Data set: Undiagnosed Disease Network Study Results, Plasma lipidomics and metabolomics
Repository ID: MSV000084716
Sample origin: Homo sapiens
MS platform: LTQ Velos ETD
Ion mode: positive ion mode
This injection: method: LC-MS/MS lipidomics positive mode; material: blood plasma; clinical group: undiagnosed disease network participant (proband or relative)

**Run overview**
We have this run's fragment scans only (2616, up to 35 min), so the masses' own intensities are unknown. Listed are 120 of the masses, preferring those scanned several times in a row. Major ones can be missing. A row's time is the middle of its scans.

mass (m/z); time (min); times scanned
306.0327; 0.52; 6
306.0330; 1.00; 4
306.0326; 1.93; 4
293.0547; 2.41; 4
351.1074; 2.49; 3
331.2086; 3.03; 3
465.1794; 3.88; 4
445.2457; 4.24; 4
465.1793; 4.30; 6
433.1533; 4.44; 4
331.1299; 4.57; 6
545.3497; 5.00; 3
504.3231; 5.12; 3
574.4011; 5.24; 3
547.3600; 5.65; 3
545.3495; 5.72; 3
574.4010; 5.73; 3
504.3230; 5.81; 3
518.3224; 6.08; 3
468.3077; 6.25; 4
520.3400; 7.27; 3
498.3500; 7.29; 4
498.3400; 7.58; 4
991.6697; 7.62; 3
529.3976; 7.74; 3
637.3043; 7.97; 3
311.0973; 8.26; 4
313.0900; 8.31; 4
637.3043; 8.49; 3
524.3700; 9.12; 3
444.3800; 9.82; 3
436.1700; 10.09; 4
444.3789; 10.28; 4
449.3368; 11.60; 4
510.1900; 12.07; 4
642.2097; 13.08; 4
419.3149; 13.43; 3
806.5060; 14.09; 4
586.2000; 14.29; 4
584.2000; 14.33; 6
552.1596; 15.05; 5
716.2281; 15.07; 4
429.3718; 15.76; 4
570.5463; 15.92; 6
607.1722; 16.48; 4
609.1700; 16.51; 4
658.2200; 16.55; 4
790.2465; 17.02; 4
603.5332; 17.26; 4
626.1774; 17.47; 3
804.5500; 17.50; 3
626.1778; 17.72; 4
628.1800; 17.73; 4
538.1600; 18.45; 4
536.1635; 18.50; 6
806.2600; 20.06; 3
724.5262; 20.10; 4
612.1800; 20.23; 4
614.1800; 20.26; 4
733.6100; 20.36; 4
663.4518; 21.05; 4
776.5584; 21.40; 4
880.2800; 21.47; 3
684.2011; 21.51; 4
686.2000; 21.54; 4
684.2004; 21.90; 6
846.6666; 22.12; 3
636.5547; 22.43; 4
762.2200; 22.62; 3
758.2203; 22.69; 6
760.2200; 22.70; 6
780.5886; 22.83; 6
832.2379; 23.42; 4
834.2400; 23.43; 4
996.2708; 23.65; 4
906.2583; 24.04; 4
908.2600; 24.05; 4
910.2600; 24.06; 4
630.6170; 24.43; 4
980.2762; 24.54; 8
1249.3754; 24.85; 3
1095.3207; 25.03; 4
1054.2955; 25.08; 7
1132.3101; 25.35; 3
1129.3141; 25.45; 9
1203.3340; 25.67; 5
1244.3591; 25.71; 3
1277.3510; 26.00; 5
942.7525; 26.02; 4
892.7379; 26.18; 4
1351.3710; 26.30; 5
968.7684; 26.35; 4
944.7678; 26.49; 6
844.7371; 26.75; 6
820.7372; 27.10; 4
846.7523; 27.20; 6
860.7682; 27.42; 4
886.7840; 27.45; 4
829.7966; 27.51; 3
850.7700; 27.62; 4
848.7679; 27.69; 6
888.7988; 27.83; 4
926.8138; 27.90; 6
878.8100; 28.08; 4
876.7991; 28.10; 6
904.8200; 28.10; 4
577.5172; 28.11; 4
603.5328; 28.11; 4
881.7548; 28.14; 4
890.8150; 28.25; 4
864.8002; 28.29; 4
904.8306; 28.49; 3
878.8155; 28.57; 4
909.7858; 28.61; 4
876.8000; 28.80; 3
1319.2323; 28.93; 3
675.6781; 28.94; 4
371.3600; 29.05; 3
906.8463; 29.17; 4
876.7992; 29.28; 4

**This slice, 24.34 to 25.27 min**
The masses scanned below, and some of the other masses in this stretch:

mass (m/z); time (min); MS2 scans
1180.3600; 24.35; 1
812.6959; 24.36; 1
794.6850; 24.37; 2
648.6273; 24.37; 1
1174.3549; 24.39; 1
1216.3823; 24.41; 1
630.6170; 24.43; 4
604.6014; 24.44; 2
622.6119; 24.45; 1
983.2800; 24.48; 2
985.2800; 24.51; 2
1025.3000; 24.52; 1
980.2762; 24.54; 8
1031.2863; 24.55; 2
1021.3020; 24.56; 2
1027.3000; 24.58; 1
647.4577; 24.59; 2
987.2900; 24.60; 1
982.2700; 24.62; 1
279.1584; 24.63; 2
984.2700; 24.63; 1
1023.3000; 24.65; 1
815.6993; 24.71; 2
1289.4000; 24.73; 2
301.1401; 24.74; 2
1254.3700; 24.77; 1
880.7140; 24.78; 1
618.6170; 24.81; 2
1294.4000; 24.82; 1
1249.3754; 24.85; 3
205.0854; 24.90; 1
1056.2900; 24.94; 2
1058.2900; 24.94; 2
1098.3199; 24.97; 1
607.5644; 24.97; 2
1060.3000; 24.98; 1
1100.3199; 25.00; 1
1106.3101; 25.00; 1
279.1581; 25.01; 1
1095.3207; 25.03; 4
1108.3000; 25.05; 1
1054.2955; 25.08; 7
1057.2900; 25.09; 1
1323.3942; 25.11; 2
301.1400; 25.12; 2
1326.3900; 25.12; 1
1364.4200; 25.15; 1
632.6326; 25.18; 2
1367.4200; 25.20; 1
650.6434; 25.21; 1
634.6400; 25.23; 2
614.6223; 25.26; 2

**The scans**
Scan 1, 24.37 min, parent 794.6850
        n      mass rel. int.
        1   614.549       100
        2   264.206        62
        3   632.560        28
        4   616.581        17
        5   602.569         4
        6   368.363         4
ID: C48H92NO7+; most likely C48H93NO8 as [M+H-H2O]+. No structure assigned. This scan alone may not settle the call.
Assigned peaks: 616.581: C41H76O3+•; 632.560: C40H74NO4+

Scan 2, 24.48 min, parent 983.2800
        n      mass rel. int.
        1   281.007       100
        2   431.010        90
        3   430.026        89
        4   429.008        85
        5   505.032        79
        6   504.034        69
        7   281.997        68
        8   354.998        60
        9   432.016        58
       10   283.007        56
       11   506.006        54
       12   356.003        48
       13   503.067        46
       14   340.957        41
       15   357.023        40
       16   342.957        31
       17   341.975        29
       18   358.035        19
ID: Likely siloxane background ion. This scan alone may not settle the call.

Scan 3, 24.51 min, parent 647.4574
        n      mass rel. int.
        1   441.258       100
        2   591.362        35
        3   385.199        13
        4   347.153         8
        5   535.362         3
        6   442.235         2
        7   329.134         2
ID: The ion is C42H64O3P+. This scan alone may not settle the call.

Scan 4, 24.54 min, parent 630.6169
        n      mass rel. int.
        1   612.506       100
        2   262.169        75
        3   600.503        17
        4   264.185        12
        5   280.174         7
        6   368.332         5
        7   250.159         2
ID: The ion is C42H80NO2+. This scan alone may not settle the call. Some main peaks are unassigned, so the spectrum may be mixed.

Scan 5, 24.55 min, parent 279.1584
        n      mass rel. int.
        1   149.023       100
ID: C16H23O4+; most likely C16H22O4 as [M+H]+. No structure assigned.
Possible structures for C16H22O4 [M+H]+ (probability): Dibutyl phthalate, CCCCOC(=O)c1ccccc1C(=O)OCCCC: 27%; Diisobutyl phthalate, CC(C)COC(=O)c1ccccc1C(=O)OCC(C)C: 7%; Octyl hydrogen phthalate, CCCCCCCCOC(=O)c1ccccc1C(=O)O: 7%; MEHP, CCCCC(CC)COC(=O)c1ccccc1C(=O)O: 5%; none of these: 54%
Assigned peaks: 149.023: C8H5O3+

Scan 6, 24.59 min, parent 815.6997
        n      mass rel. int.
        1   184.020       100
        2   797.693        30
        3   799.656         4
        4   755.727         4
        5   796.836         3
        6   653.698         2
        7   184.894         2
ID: Ion formula probably C47H96N2O6P+.

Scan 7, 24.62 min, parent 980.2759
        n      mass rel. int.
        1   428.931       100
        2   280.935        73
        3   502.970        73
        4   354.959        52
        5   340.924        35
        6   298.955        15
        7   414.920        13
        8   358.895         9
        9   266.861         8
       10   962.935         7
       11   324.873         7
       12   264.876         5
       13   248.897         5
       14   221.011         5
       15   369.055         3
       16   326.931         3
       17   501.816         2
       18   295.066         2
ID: C45H51NNaO22+; most likely C45H51NO22 as [M+Na]+. No structure assigned. This scan alone may not settle the call.

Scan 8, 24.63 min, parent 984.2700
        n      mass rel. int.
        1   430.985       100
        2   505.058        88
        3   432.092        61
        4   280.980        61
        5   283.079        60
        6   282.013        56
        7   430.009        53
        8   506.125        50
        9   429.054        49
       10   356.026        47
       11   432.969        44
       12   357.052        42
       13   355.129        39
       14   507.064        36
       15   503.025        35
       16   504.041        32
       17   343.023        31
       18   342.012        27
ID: Likely siloxane background ion. This scan alone may not settle the call.

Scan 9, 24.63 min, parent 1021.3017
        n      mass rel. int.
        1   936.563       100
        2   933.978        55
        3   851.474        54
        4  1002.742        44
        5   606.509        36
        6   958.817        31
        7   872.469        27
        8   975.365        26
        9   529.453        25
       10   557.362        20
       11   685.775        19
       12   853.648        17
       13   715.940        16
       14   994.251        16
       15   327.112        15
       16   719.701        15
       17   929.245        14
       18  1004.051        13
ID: Ion formula probably C47H54N2NaO22+. Another ion of the same compound would help confirm this.

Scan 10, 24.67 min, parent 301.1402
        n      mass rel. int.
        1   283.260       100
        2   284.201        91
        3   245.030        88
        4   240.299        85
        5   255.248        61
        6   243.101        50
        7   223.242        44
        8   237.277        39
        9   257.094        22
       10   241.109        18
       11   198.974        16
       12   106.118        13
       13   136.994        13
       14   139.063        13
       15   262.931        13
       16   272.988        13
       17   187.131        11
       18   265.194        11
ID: Ion formula probably C16H22NaO4+. This scan alone may not settle the call.

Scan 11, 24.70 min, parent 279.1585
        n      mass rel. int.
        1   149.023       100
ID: C16H23O4+; most likely C16H22O4 as [M+H]+. No structure assigned.
Possible structures for C16H22O4 [M+H]+ (probability): Dibutyl phthalate, CCCCOC(=O)c1ccccc1C(=O)OCCCC: 29%; Diisobutyl phthalate, CC(C)COC(=O)c1ccccc1C(=O)OCC(C)C: 7%; Octyl hydrogen phthalate, CCCCCCCCOC(=O)c1ccccc1C(=O)O: 7%; none of these: 57%
Assigned peaks: 149.023: C8H5O3+

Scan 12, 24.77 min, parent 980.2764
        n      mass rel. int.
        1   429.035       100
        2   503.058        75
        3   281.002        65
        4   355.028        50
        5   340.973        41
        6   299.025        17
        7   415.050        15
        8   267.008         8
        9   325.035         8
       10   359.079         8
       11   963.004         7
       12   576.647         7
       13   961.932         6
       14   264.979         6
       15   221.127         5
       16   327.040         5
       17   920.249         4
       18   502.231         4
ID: C45H51NNaO22+; most likely C45H51NO22 as [M+Na]+. No structure assigned. This scan alone may not settle the call.
Assigned peaks: 281.002: C7H7NO11+•; 299.025: C8H11O12+; 325.035: C17H9O7+; 355.028: C12H12NaO11+; 359.079: C9H20NaO13+; 503.058: C24H16NaO11+

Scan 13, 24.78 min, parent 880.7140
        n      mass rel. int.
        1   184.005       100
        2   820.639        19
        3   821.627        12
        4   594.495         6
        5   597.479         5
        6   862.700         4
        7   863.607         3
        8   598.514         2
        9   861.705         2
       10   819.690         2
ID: Ion formula probably C52H99NO7P+. This scan alone may not settle the call.

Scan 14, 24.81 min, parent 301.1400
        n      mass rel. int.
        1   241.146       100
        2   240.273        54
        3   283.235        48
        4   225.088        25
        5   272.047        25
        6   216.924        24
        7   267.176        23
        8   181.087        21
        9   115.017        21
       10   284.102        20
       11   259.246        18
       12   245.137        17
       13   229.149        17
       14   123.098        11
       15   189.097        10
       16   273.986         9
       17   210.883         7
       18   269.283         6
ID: Ion formula probably C16H22NaO4+. This scan alone may not settle the call.

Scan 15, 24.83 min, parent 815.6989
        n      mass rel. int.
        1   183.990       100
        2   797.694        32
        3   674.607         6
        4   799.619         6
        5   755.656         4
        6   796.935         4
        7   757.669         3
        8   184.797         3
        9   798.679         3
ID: Ion formula probably C47H96N2O6P+. This scan alone may not settle the call. Some main peaks are unassigned, so the spectrum may be mixed.

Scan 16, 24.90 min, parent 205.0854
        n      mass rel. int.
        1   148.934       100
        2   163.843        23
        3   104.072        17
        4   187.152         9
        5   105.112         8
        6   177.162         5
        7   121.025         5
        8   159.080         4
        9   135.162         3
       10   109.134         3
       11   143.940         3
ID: Ion formula probably C12H13O3+. This scan alone may not settle the call. Some main peaks are unassigned, so the spectrum may be mixed.

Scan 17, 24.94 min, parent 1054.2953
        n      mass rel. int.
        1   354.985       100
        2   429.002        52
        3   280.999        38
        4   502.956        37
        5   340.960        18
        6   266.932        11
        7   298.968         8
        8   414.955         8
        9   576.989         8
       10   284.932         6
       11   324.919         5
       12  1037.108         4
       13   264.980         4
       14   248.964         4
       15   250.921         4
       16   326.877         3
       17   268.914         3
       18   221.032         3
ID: Likely siloxane background ion. This scan alone may not settle the call.

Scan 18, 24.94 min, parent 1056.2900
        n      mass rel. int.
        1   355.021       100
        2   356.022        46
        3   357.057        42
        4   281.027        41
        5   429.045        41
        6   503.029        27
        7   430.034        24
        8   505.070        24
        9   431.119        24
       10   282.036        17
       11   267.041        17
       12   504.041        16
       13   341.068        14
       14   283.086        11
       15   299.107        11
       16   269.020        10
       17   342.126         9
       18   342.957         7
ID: Likely siloxane background ion. This scan alone may not settle the call.

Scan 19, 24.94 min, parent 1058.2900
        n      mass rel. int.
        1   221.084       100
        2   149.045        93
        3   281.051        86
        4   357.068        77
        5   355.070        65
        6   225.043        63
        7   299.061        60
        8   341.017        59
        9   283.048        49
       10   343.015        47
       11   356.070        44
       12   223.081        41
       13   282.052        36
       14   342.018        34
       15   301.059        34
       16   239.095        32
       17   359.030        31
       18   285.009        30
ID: Low-mass fragments fit 149.045 C5H9O5+.

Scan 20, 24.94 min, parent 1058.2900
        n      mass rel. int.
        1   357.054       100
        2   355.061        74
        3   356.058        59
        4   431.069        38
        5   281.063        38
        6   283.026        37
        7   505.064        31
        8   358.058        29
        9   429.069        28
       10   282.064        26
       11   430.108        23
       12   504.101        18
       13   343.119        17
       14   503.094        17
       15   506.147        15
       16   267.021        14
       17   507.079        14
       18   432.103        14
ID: Likely siloxane background ion. This scan alone may not settle the call.

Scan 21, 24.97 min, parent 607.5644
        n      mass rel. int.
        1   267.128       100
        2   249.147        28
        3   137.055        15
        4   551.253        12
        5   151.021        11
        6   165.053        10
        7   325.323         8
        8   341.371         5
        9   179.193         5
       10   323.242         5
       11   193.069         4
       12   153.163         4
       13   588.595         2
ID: The ion is C39H75O4+. This scan alone may not settle the call.

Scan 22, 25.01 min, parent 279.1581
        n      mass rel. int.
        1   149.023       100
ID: C16H23O4+; most likely C16H22O4 as [M+H]+. No structure assigned. Class: Benzene and substituted derivatives.
Possible structures for C16H22O4 [M+H]+ (probability): Dibutyl phthalate, CCCCOC(=O)c1ccccc1C(=O)OCCCC: 27%; Diisobutyl phthalate, CC(C)COC(=O)c1ccccc1C(=O)OCC(C)C: 6%; Octyl hydrogen phthalate, CCCCCCCCOC(=O)c1ccccc1C(=O)O: 5%; none of these: 62%
Assigned peaks: 149.023: C8H5O3+

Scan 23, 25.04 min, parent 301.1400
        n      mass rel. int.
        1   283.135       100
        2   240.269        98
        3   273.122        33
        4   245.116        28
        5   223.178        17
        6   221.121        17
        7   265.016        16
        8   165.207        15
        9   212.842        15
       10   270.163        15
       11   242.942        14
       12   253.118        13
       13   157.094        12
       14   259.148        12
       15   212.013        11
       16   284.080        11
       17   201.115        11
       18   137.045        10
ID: Ion formula probably C16H22NaO4+. This scan alone may not settle the call.

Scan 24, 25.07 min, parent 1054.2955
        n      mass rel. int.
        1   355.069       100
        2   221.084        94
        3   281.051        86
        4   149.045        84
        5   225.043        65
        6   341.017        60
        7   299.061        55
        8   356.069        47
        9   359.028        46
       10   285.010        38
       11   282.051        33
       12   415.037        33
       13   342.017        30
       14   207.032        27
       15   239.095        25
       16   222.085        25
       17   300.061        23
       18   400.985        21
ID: Low-mass fragments fit 149.045 C5H9O5+.

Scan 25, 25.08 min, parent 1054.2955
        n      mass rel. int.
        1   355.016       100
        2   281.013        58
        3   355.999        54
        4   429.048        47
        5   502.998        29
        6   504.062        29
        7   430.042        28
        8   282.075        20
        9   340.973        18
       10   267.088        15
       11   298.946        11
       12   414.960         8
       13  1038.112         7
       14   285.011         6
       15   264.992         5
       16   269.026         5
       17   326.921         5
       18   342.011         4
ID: Likely siloxane background ion. This scan alone may not settle the call.

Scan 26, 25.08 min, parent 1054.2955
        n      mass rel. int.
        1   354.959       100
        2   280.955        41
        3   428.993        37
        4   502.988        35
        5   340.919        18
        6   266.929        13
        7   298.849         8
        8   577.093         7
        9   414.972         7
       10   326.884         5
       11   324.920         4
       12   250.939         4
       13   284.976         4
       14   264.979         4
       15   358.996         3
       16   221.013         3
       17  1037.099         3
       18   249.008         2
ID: Likely siloxane background ion. This scan alone may not settle the call.

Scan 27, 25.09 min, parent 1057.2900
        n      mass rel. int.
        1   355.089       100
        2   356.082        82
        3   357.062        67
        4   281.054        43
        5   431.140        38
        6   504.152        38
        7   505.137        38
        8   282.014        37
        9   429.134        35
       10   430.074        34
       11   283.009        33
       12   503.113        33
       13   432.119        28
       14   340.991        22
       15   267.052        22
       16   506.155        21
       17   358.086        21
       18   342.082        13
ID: Likely siloxane background ion. This scan alone may not settle the call.

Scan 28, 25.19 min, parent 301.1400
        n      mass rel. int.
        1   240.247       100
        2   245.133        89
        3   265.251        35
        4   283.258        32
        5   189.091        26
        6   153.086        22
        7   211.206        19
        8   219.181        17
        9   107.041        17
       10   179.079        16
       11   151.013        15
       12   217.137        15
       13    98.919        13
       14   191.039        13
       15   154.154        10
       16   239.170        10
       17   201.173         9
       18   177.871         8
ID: Ion formula probably C16H22NaO4+. This scan alone may not settle the call.

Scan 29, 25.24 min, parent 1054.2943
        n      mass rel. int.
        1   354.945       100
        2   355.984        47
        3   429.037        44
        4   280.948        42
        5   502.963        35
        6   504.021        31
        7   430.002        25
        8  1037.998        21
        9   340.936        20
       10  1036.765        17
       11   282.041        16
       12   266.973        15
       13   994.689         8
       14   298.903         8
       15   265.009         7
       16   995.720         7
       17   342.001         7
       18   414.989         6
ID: Likely siloxane background ion. This scan alone may not settle the call.

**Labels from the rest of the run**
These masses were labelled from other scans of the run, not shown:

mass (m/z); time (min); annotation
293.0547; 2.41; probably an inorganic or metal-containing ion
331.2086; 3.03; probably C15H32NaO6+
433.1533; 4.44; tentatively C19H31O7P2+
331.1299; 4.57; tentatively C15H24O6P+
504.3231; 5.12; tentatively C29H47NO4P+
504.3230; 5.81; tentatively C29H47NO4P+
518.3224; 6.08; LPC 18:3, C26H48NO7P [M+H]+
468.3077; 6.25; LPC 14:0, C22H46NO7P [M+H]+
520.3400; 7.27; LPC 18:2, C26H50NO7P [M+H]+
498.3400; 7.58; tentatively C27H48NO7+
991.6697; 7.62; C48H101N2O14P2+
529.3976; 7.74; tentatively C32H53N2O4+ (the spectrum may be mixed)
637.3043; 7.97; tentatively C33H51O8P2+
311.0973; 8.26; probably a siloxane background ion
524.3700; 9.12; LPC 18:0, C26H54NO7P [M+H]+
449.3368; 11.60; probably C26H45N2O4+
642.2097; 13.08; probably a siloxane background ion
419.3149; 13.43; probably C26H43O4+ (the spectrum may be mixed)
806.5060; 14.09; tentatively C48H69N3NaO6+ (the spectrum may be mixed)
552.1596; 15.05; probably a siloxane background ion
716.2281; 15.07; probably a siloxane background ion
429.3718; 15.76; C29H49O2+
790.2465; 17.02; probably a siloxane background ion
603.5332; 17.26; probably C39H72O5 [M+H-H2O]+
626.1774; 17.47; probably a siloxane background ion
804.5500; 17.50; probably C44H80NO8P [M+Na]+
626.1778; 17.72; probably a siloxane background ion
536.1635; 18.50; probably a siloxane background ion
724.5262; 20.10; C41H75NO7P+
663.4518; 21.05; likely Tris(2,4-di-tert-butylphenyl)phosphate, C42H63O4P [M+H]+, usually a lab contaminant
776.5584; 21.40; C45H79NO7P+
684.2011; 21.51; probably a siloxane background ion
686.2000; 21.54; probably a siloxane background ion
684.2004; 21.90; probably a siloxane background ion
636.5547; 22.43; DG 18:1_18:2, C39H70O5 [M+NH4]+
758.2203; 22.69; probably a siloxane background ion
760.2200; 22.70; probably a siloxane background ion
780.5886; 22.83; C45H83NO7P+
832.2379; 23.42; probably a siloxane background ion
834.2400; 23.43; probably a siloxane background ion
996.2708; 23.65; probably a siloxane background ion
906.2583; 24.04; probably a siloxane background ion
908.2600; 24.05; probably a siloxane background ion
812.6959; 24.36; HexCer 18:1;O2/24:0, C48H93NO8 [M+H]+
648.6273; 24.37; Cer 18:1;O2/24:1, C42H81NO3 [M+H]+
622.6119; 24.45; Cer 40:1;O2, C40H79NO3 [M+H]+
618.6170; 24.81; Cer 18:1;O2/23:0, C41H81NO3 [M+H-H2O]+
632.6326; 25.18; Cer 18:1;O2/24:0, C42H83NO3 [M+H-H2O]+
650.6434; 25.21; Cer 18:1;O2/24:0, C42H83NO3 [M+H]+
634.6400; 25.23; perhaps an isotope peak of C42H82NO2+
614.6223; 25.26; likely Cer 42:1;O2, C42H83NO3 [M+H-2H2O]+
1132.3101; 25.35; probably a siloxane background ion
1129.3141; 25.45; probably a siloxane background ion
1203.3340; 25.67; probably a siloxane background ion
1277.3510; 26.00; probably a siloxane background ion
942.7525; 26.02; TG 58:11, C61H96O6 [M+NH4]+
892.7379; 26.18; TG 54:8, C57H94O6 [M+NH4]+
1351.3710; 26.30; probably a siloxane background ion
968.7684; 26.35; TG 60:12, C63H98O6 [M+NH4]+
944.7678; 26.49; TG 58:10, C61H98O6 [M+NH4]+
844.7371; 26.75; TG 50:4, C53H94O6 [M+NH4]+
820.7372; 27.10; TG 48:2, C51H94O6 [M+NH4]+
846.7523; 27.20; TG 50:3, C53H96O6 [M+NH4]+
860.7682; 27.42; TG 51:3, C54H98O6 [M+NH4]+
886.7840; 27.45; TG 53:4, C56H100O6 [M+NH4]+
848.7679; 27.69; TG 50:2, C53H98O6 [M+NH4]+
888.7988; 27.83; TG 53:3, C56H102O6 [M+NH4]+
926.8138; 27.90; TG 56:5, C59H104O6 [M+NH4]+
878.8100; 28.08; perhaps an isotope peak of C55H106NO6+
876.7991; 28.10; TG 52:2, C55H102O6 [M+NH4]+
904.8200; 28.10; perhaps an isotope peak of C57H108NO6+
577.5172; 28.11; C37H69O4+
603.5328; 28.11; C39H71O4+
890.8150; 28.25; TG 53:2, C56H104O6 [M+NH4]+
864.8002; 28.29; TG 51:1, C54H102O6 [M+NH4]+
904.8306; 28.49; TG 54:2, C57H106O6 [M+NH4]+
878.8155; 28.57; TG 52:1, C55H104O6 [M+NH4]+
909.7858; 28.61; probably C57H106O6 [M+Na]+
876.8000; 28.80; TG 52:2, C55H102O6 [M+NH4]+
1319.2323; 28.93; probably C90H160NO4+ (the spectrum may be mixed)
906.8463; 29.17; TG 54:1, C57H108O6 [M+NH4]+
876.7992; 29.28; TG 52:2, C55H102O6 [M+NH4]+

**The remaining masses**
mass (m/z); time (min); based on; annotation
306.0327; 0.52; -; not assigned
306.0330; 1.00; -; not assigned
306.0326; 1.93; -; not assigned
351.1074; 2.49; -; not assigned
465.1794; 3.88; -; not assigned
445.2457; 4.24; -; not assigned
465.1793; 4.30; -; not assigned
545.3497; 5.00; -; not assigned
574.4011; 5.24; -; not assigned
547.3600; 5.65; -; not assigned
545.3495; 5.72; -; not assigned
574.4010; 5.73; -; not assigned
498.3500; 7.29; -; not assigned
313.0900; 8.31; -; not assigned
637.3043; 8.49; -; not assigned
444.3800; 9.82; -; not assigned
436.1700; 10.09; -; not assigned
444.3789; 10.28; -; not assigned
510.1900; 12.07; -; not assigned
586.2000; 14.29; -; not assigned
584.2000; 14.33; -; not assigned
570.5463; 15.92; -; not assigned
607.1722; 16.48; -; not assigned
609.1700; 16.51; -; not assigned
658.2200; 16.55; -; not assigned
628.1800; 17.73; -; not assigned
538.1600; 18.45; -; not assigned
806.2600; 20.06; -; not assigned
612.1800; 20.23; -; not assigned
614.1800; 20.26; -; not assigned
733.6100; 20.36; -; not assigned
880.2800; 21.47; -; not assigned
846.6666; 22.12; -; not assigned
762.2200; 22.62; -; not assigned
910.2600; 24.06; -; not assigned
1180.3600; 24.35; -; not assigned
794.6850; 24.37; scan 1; probably C48H93NO8 [M+H-H2O]+
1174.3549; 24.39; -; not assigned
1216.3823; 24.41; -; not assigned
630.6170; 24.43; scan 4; probably C42H80NO2+ (the spectrum may be mixed)
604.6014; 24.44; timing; probably [M+H-H2O]+ of the molecule that gives 622.6119 (Cer 40:1;O2)
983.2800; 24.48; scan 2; probably a siloxane background ion
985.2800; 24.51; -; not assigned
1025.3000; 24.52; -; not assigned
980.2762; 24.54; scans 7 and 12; probably C45H51NO22 [M+Na]+
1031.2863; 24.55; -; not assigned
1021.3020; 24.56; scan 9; tentatively C47H54N2NaO22+
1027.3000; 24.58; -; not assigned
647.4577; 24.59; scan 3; probably C42H64O3P+
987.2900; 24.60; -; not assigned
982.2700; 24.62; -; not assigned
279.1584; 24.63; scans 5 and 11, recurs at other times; probably C16H22O4 [M+H]+ (perhaps background, or a peak's tail)
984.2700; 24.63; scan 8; probably a siloxane background ion
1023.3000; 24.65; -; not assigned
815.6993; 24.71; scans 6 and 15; tentatively C47H96N2O6P+
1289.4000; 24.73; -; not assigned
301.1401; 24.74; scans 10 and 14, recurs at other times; tentatively C16H22NaO4+ (perhaps background, or a peak's tail)
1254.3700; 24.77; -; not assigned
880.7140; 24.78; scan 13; tentatively C52H99NO7P+
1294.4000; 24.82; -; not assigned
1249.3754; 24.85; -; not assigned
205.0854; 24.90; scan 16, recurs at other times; tentatively C12H13O3+ (the spectrum may be mixed) (perhaps background, or a peak's tail)
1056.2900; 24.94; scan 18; probably a siloxane background ion
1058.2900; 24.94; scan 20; probably a siloxane background ion
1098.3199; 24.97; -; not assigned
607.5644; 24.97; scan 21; probably C39H75O4+
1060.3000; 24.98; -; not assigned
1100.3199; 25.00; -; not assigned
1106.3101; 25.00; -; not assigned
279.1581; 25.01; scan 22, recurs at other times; probably C16H22O4 [M+H]+ (perhaps background, or a peak's tail)
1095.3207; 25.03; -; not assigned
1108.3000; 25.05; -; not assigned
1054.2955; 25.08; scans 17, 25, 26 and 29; probably a siloxane background ion
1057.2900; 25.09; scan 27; probably a siloxane background ion
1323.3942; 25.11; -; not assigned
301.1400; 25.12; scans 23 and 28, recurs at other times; tentatively C16H22NaO4+ (perhaps background, or a peak's tail)
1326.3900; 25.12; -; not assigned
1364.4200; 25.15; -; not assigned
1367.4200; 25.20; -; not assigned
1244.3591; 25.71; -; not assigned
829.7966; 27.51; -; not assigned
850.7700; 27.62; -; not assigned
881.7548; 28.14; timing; probably [M+Na]+ of the molecule that gives 876.7991 (TG 52:2)
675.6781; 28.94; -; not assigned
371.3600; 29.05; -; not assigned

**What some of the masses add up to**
- At 24.45 min, 2 masses probably come from one molecule, Cer 40:1;O2 (C40H79NO3): 622.6119 [M+H]+ and 604.6014 [M+H-H2O]+.
- At 28.10 min, 2 masses probably come from one molecule, TG 52:2 (C55H102O6): 876.7991 [M+NH4]+ and 881.7548 [M+Na]+.